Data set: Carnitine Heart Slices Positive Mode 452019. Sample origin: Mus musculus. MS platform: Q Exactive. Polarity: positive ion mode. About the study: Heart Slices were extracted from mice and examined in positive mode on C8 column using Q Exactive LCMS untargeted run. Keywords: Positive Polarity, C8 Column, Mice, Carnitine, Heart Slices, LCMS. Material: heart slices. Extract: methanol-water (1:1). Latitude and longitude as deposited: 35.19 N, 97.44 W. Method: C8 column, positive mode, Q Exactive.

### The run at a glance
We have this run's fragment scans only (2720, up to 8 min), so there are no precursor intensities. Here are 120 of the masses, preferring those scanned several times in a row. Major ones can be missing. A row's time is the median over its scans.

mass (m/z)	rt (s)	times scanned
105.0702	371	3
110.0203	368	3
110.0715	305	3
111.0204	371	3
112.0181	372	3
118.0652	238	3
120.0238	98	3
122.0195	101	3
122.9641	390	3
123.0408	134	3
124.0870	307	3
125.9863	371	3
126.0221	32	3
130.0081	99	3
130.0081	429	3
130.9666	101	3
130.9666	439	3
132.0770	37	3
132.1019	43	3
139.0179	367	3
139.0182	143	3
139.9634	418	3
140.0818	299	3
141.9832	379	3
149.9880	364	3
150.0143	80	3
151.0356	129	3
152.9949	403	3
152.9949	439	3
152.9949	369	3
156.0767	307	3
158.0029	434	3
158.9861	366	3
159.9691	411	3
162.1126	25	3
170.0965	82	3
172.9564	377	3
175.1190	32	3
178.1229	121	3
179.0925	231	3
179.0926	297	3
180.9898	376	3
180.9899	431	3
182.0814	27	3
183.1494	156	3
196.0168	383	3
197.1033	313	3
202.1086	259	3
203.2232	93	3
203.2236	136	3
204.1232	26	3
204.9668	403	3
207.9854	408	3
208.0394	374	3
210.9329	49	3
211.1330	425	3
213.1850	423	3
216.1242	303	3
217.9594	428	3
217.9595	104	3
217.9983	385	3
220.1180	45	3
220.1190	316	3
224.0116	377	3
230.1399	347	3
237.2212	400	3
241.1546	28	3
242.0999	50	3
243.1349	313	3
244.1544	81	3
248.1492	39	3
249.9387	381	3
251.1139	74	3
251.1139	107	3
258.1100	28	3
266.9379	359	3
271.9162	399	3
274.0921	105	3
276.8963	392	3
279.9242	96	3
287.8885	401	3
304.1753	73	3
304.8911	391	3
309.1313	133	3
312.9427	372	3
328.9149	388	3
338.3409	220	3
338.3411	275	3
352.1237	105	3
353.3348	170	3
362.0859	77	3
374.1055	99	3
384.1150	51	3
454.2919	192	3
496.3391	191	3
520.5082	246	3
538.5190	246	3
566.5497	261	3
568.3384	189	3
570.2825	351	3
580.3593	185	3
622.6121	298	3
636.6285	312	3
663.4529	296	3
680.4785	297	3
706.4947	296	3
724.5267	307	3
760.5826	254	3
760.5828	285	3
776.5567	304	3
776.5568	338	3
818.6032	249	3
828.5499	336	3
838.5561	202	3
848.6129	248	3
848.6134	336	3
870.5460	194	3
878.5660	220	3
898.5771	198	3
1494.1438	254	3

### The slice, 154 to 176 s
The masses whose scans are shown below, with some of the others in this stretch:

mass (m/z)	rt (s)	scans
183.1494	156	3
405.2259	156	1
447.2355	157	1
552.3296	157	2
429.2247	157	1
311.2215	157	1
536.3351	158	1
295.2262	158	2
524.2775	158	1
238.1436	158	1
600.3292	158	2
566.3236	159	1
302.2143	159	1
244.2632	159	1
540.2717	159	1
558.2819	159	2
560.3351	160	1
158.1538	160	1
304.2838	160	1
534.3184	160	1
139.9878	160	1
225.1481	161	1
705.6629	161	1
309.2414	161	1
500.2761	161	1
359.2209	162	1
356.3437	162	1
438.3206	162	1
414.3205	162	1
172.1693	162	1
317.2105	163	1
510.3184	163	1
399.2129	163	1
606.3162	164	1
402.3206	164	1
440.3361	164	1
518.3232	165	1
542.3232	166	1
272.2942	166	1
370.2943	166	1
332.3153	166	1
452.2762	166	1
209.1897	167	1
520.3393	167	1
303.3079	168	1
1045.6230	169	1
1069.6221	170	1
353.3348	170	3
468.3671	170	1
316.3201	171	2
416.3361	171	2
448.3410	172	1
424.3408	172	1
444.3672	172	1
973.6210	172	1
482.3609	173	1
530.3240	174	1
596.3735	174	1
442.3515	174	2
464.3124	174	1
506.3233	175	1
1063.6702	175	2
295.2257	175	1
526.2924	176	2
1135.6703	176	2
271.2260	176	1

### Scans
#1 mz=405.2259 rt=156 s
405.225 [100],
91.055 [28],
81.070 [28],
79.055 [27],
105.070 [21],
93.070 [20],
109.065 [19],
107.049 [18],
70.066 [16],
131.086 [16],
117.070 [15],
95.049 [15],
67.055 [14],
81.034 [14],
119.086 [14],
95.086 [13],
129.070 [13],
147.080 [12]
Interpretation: Small ions: 131.086 C10H11+, 129.070 C10H9+, 119.086 C9H11+, 117.070 C9H9+, 109.065 C7H9O+, 107.049 C7H7O+, 105.070 C8H9+, 95.086 C7H11+, 95.049 C6H7O+, 93.070 C7H9+, 91.055 C7H7+, 81.070 C6H9+, 81.034 C5H5O+, 79.055 C6H7+, 70.066 C4H8N+, 67.055 C5H7+. No formula scored well. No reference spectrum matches.

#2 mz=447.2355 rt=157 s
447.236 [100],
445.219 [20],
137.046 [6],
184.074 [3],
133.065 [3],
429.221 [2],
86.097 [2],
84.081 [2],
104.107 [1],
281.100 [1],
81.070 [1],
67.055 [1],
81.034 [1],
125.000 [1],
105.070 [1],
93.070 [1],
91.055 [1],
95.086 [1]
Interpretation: Small ions: 137.046 C5H5N4O+, 105.070 C8H9+, 104.107 C5H14NO+, 95.086 C7H11+, 93.070 C7H9+, 91.055 C7H7+, 86.097 C5H12N+, 84.081 C5H10N+, 81.070 C6H9+, 81.034 C5H5O+, 67.055 C5H7+. No formula scored well. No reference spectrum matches.

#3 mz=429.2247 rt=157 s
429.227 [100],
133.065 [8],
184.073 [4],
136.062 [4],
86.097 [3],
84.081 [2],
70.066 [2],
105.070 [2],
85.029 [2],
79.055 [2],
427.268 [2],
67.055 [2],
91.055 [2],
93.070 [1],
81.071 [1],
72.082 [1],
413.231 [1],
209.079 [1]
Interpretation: Small ions: 105.070 C8H9+, 93.070 C7H9+, 91.055 C7H7+, 86.097 C5H12N+, 85.029 C4H5O2+, 84.081 C5H10N+, 81.071 C6H9+, 79.055 C6H7+, 72.082 C4H10N+, 70.066 C4H8N+, 67.055 C5H7+. No formula scored well. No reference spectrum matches.

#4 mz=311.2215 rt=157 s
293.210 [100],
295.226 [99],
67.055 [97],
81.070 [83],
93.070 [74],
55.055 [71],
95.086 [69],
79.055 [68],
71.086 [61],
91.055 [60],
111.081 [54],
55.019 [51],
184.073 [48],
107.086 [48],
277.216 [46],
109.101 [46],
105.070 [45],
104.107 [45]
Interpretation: Small ions: 111.081 C7H11O+, 109.101 C8H13+, 107.086 C8H11+, 105.070 C8H9+, 104.107 C5H14NO+, 95.086 C7H11+, 93.070 C7H9+, 91.055 C7H7+, 81.070 C6H9+, 79.055 C6H7+, 71.086 C5H11+, 67.055 C5H7+, 55.055 C4H7+, 55.019 C3H3O+. No formula scored well. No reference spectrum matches.

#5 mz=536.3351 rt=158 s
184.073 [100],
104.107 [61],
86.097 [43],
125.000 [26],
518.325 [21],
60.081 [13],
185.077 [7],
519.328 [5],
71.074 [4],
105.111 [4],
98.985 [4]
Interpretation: Ion C26H51NO8P+, likely [M+H]+ of C26H50NO8P; structure open. Estimated probability 0.98.
Annotated peaks: 60.081: C3H10N+ | 86.097: C5H12N+ | 104.107: C5H14NO+ | 125.000: C2H6O4P+ | 184.073: C5H15NO4P+ | 518.325: C26H49NO7P+ loss of H2O

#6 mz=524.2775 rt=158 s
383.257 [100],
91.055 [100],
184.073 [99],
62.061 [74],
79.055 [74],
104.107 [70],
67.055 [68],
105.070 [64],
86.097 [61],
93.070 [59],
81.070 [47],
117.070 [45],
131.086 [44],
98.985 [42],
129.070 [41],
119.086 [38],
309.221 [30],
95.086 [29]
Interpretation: Small ions: 131.086 C10H11+, 129.070 C10H9+, 119.086 C9H11+, 117.070 C9H9+, 105.070 C8H9+, 104.107 C5H14NO+, 95.086 C7H11+, 93.070 C7H9+, 91.055 C7H7+, 86.097 C5H12N+, 81.070 C6H9+, 79.055 C6H7+, 67.055 C5H7+, 62.061 C2H8NO+. Formula candidates: C27H43NO7P+ 0.39. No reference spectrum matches.

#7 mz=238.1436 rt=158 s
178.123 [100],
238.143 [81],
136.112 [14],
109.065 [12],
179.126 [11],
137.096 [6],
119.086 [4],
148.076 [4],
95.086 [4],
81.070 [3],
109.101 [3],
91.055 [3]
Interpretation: Ion C13H20NO3+, likely [M+H]+ of C13H19NO3; structure open. Estimated probability 0.85.
Annotated peaks: 109.065: C7H9O+ loss of C6H11NO2 | 119.086: C9H11+ loss of C4H9NO3 | 136.112: C9H14N+ loss of C4H6O3 | 137.096: C9H13O+ loss of C4H7NO2 | 148.076: C9H10NO+ loss of C4H10O2 | 178.123: C11H16NO+ loss of C2H4O2 | 238.143: C13H20NO3+ (precursor)

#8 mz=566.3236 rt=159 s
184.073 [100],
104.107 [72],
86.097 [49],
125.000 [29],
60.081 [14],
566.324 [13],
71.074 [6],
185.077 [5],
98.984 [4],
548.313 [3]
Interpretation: A weak lead: PC 22:5, C30H50NO8P, [M+H-H2O]+. Estimated probability 0.50.
Annotated peaks: 60.081: C3H10N+ | 86.097: C5H12N+ | 104.107: C5H14NO+ | 125.000: C2H6O4P+ | 184.073: C5H15NO4P+ | 566.324: C30H49NO7P+ (precursor)

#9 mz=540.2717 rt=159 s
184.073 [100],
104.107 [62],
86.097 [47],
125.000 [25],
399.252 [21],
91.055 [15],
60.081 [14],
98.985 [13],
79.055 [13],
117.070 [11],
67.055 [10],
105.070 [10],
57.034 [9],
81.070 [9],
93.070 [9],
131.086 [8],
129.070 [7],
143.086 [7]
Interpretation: Formula candidates: C27H43NO8P+ 0.80. Top candidate: [M+H]+ of C27H42NO8P. Assuming C27H43NO8P+: fragment formulas: 184.073 C5H15NO4P+, 143.086 C11H11+, 131.086 C10H11+, 129.070 C10H9+, 125.000 C2H6O4P+, 117.070 C9H9+, 105.070 C8H9+, 104.107 C5H14NO+, 98.985 H4O4P+, 93.070 C7H9+, 91.055 C7H7+, 86.097 C5H12N+, 81.070 C6H9+, 79.055 C6H7+, 67.055 C5H7+, 60.081 C3H10N+, 57.034 C3H5O+. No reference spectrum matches.

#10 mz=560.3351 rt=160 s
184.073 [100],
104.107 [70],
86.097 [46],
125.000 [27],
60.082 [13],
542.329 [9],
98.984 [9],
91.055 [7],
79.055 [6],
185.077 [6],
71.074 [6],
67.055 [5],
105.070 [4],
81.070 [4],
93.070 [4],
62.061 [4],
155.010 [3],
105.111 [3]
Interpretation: Ion C28H51NO8P+, likely [M+H]+ of C28H50NO8P; structure open. Estimated probability 0.98. Likely class: Glycerophospholipids.
Annotated peaks: 60.082: C3H10N+ | 67.055: C5H7+ | 79.055: C6H7+ | 81.070: C6H9+ | 86.097: C5H12N+ | 91.055: C7H7+ | 98.984: H4O4P+ | 104.107: C5H14NO+ | 105.070: C8H9+ | 125.000: C2H6O4P+ | 184.073: C5H15NO4P+

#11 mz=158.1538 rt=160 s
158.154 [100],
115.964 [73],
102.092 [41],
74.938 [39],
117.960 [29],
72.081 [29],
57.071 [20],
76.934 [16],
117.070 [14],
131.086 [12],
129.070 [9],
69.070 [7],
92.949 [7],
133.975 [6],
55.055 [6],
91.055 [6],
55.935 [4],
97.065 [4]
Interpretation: Composition C9H20NO+; not identified further. This scan alone may not settle the call.

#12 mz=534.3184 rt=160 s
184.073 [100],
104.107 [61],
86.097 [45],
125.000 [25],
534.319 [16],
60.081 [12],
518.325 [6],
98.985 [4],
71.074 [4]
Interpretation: Likely the lipid PC 18:2 (C26H48NO8P, [M+H]+). Estimated probability 0.71.
Annotated peaks: 60.081: C3H10N+ | 86.097: C5H12N+ | 104.107: C5H14NO+ | 125.000: C2H6O4P+ | 184.073: C5H15NO4P+ | 534.319: C26H49NO8P+ (precursor)

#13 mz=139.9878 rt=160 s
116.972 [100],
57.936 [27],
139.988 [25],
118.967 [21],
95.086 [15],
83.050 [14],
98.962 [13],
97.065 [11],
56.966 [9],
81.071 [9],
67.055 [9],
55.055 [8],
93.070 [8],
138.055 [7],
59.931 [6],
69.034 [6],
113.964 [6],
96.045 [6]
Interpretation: Reads as inorganic or metal-containing ion. Estimated probability 0.80.

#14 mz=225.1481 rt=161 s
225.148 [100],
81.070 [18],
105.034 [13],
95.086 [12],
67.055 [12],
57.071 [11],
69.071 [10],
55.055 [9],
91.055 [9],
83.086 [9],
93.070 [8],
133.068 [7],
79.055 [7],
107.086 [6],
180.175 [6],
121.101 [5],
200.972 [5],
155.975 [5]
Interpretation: Small ions: 121.101 C9H13+, 107.086 C8H11+, 95.086 C7H11+, 93.070 C7H9+, 91.055 C7H7+, 83.086 C6H11+, 81.070 C6H9+, 79.055 C6H7+, 69.071 C5H9+, 67.055 C5H7+, 57.071 C4H9+, 55.055 C4H7+. No formula scored well. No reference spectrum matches.

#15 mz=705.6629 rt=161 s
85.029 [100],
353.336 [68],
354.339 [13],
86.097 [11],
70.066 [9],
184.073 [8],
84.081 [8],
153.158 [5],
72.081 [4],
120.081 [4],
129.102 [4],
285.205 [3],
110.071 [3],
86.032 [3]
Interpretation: Possibly a dimer of the ion at 353.336. Small ions: 86.097 C5H12N+, 85.029 C4H5O2+, 84.081 C5H10N+, 70.066 C4H8N+. No formula scored well. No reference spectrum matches.

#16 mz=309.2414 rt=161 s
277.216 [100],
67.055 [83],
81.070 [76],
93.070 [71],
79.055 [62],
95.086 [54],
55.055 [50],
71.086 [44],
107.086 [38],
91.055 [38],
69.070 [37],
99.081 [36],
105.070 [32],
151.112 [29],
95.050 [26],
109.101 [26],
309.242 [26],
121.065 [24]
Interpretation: Mass differences fit CH4O to 277.216. Small ions: 121.065 C8H9O+, 109.101 C8H13+, 107.086 C8H11+, 105.070 C8H9+, 99.081 C6H11O+, 95.086 C7H11+, 95.050 C6H7O+, 93.070 C7H9+, 91.055 C7H7+, 81.070 C6H9+, 79.055 C6H7+, 71.086 C5H11+, 69.070 C5H9+, 67.055 C5H7+, 55.055 C4H7+. No formula scored well. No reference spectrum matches.

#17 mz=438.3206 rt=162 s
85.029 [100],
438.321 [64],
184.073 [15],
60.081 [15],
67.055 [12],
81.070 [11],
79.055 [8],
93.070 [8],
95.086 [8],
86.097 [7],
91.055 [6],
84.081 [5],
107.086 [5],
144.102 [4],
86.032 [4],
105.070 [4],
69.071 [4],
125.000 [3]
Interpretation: Level 3: CAR 18:3;O | C25H43NO5 | [M+H]+.
Annotated peaks: 60.081: C3H10N+ | 67.055: C5H7+ | 79.055: C6H7+ | 81.070: C6H9+ | 84.081: C5H10N+ | 85.029: C4H5O2+ | 86.097: C5H12N+ | 91.055: C7H7+ | 93.070: C7H9+ | 95.086: C7H11+ | 107.086: C8H11+ | 144.102: C7H14NO2+ | 438.321: C25H44NO5+ (precursor)

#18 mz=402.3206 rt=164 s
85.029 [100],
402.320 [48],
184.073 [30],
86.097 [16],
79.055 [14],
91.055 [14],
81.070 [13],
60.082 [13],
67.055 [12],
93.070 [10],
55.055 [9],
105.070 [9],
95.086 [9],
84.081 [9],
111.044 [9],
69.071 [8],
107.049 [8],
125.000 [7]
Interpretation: [M+H]+ of CAR 15:0;O, C22H43NO5 (rule-based lipid annotation). The places of the oxygens and of any double bond are not determined.
Annotated peaks: 55.055: C4H7+ | 60.082: C3H10N+ | 67.055: C5H7+ | 69.071: C5H9+ | 79.055: C6H7+ | 81.070: C6H9+ | 84.081: C5H10N+ | 85.029: C4H5O2+ | 86.097: C5H12N+ | 91.055: C7H7+ | 93.070: C7H9+ | 95.086: C7H11+ | 105.070: C8H9+ | 107.049: C7H7O+ | 111.044: C6H7O2+ | 402.320: C22H44NO5+ (precursor)

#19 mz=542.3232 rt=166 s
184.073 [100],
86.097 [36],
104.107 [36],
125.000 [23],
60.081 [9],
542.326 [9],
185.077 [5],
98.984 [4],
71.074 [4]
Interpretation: Composition C26H50NNaO7P+; not identified further. Another ion of the same compound would help confirm this. Estimated probability 0.90.
Annotated peaks: 60.081: C3H10N+ | 86.097: C5H12N+ | 104.107: C5H14NO+ | 542.326: C26H50NNaO7P+ (precursor)

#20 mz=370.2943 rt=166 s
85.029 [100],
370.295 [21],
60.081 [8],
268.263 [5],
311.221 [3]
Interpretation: Lipid: CAR 14:1 (C21H39NO4, [M+H]+).
Annotated peaks: 60.081: C3H10N+ | 85.029: C4H5O2+ | 370.295: C21H40NO4+ (precursor)

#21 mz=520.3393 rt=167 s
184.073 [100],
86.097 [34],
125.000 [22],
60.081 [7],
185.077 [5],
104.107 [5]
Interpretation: lysophosphatidylcholine; LPC 18:2; C26H50NO7P; [M+H]+.
Annotated peaks: 60.081: C3H10N+ | 86.097: C5H12N+ | 104.107: C5H14NO+ | 125.000: C2H6O4P+ | 184.073: C5H15NO4P+

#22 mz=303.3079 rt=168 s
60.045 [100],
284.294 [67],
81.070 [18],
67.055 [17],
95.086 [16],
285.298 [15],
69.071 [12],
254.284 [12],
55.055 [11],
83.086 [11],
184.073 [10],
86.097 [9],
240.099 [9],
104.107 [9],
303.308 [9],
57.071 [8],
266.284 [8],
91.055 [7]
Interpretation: Small ions: 95.086 C7H11+, 91.055 C7H7+, 86.097 C5H12N+, 83.086 C6H11+, 81.070 C6H9+, 69.071 C5H9+, 67.055 C5H7+, 60.045 C2H6NO+, 57.071 C4H9+, 55.055 C4H7+. No formula scored well. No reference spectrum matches.

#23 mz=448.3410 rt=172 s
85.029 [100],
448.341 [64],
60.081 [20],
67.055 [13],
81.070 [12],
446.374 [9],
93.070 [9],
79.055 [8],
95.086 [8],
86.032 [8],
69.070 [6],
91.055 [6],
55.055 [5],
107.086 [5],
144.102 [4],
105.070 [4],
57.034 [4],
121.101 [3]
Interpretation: C27H45NO4, seen as [M+H]+: CAR 20:4. The chain is known only by its carbons and double bonds.
Annotated peaks: 55.055: C4H7+ | 57.034: C3H5O+ | 60.081: C3H10N+ | 67.055: C5H7+ | 69.070: C5H9+ | 79.055: C6H7+ | 81.070: C6H9+ | 85.029: C4H5O2+ | 91.055: C7H7+ | 93.070: C7H9+ | 95.086: C7H11+ | 105.070: C8H9+ | 107.086: C8H11+ | 121.101: C9H13+ | 144.102: C7H14NO2+ | 448.341: C27H46NO4+ (precursor)

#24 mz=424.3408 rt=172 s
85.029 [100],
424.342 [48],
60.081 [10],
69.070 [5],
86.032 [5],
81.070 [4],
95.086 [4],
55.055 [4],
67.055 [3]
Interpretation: Composition C25H46NO4+; not identified further. Estimated probability 1.00.
Annotated peaks: 60.081: C3H10N+ | 69.070: C5H9+ | 81.070: C6H9+ | 85.029: C4H5O2+ | 95.086: C7H11+ | 424.342: C25H46NO4+ (precursor)

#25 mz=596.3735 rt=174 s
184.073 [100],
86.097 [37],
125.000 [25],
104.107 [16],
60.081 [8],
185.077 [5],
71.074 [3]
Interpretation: A weak lead: LPC 24:6, C32H54NO7P, [M+H]+. Estimated probability 0.58.
Annotated peaks: 60.081: C3H10N+ | 86.097: C5H12N+ | 104.107: C5H14NO+ | 125.000: C2H6O4P+ | 184.073: C5H15NO4P+

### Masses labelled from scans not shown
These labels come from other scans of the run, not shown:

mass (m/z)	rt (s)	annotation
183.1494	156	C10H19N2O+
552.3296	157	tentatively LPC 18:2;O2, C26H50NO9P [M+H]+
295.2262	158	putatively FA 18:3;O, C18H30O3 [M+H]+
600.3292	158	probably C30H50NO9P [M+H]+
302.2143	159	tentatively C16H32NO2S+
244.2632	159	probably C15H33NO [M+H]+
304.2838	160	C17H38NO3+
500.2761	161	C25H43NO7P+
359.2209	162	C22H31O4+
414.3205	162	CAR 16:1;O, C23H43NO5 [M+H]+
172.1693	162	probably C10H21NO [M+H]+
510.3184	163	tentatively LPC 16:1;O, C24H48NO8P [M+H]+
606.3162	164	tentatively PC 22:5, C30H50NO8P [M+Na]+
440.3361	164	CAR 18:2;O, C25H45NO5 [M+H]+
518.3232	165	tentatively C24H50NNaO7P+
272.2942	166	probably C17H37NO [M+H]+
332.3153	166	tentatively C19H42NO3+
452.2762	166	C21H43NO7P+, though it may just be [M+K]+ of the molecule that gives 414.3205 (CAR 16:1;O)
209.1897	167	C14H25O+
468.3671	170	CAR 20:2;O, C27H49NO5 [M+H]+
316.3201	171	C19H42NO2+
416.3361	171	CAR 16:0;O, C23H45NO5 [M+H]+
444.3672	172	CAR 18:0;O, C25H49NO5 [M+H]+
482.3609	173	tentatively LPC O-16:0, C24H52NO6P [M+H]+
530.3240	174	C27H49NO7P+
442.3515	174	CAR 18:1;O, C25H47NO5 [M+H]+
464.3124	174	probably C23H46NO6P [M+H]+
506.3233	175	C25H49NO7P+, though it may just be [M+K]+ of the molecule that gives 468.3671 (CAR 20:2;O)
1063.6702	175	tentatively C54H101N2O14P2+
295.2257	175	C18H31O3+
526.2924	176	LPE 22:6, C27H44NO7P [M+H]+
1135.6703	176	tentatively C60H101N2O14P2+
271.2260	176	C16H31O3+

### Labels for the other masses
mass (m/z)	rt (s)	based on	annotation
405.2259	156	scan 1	unlabelled
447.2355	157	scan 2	unlabelled
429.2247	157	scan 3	unlabelled
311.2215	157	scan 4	unlabelled
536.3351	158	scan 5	probably C26H50NO8P [M+H]+
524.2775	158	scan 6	unlabelled
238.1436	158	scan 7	probably C13H19NO3 [M+H]+
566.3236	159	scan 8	tentatively PC 22:5, C30H50NO8P [M+H-H2O]+
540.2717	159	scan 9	unlabelled
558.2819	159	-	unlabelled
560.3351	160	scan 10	probably C28H50NO8P [M+H]+
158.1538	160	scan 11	probably C9H20NO+
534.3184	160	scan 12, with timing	likely PC 18:2, C26H48NO8P [M+H]+, though it may just be [M+H-H2O]+ of the molecule that gives 552.3296 (tentatively LPC 18:2;O2)
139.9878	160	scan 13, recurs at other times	probably an inorganic or metal-containing ion (perhaps background, or a peak's tail)
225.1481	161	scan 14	unlabelled
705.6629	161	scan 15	unlabelled
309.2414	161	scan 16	unlabelled
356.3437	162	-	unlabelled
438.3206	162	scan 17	CAR 18:3;O, C25H43NO5 [M+H]+
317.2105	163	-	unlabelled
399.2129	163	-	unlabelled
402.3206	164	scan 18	CAR 15:0;O, C22H43NO5 [M+H]+
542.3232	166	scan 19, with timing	probably [M+Na]+ of the molecule that gives 520.3393 (LPC 18:2)
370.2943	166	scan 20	CAR 14:1, C21H39NO4 [M+H]+
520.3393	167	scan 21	LPC 18:2, C26H50NO7P [M+H]+
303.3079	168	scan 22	unlabelled
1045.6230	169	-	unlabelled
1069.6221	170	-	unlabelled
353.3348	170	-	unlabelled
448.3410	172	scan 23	putatively CAR 20:4, C27H45NO4 [M+H]+
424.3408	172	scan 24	C25H46NO4+
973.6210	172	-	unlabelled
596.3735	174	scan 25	tentatively LPC 24:6, C32H54NO7P [M+H]+

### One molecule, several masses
- At 167 s, 2 masses probably come from one molecule, LPC 18:2 (C26H50NO7P): 520.3393 [M+H]+ and 542.3232 [M+Na]+.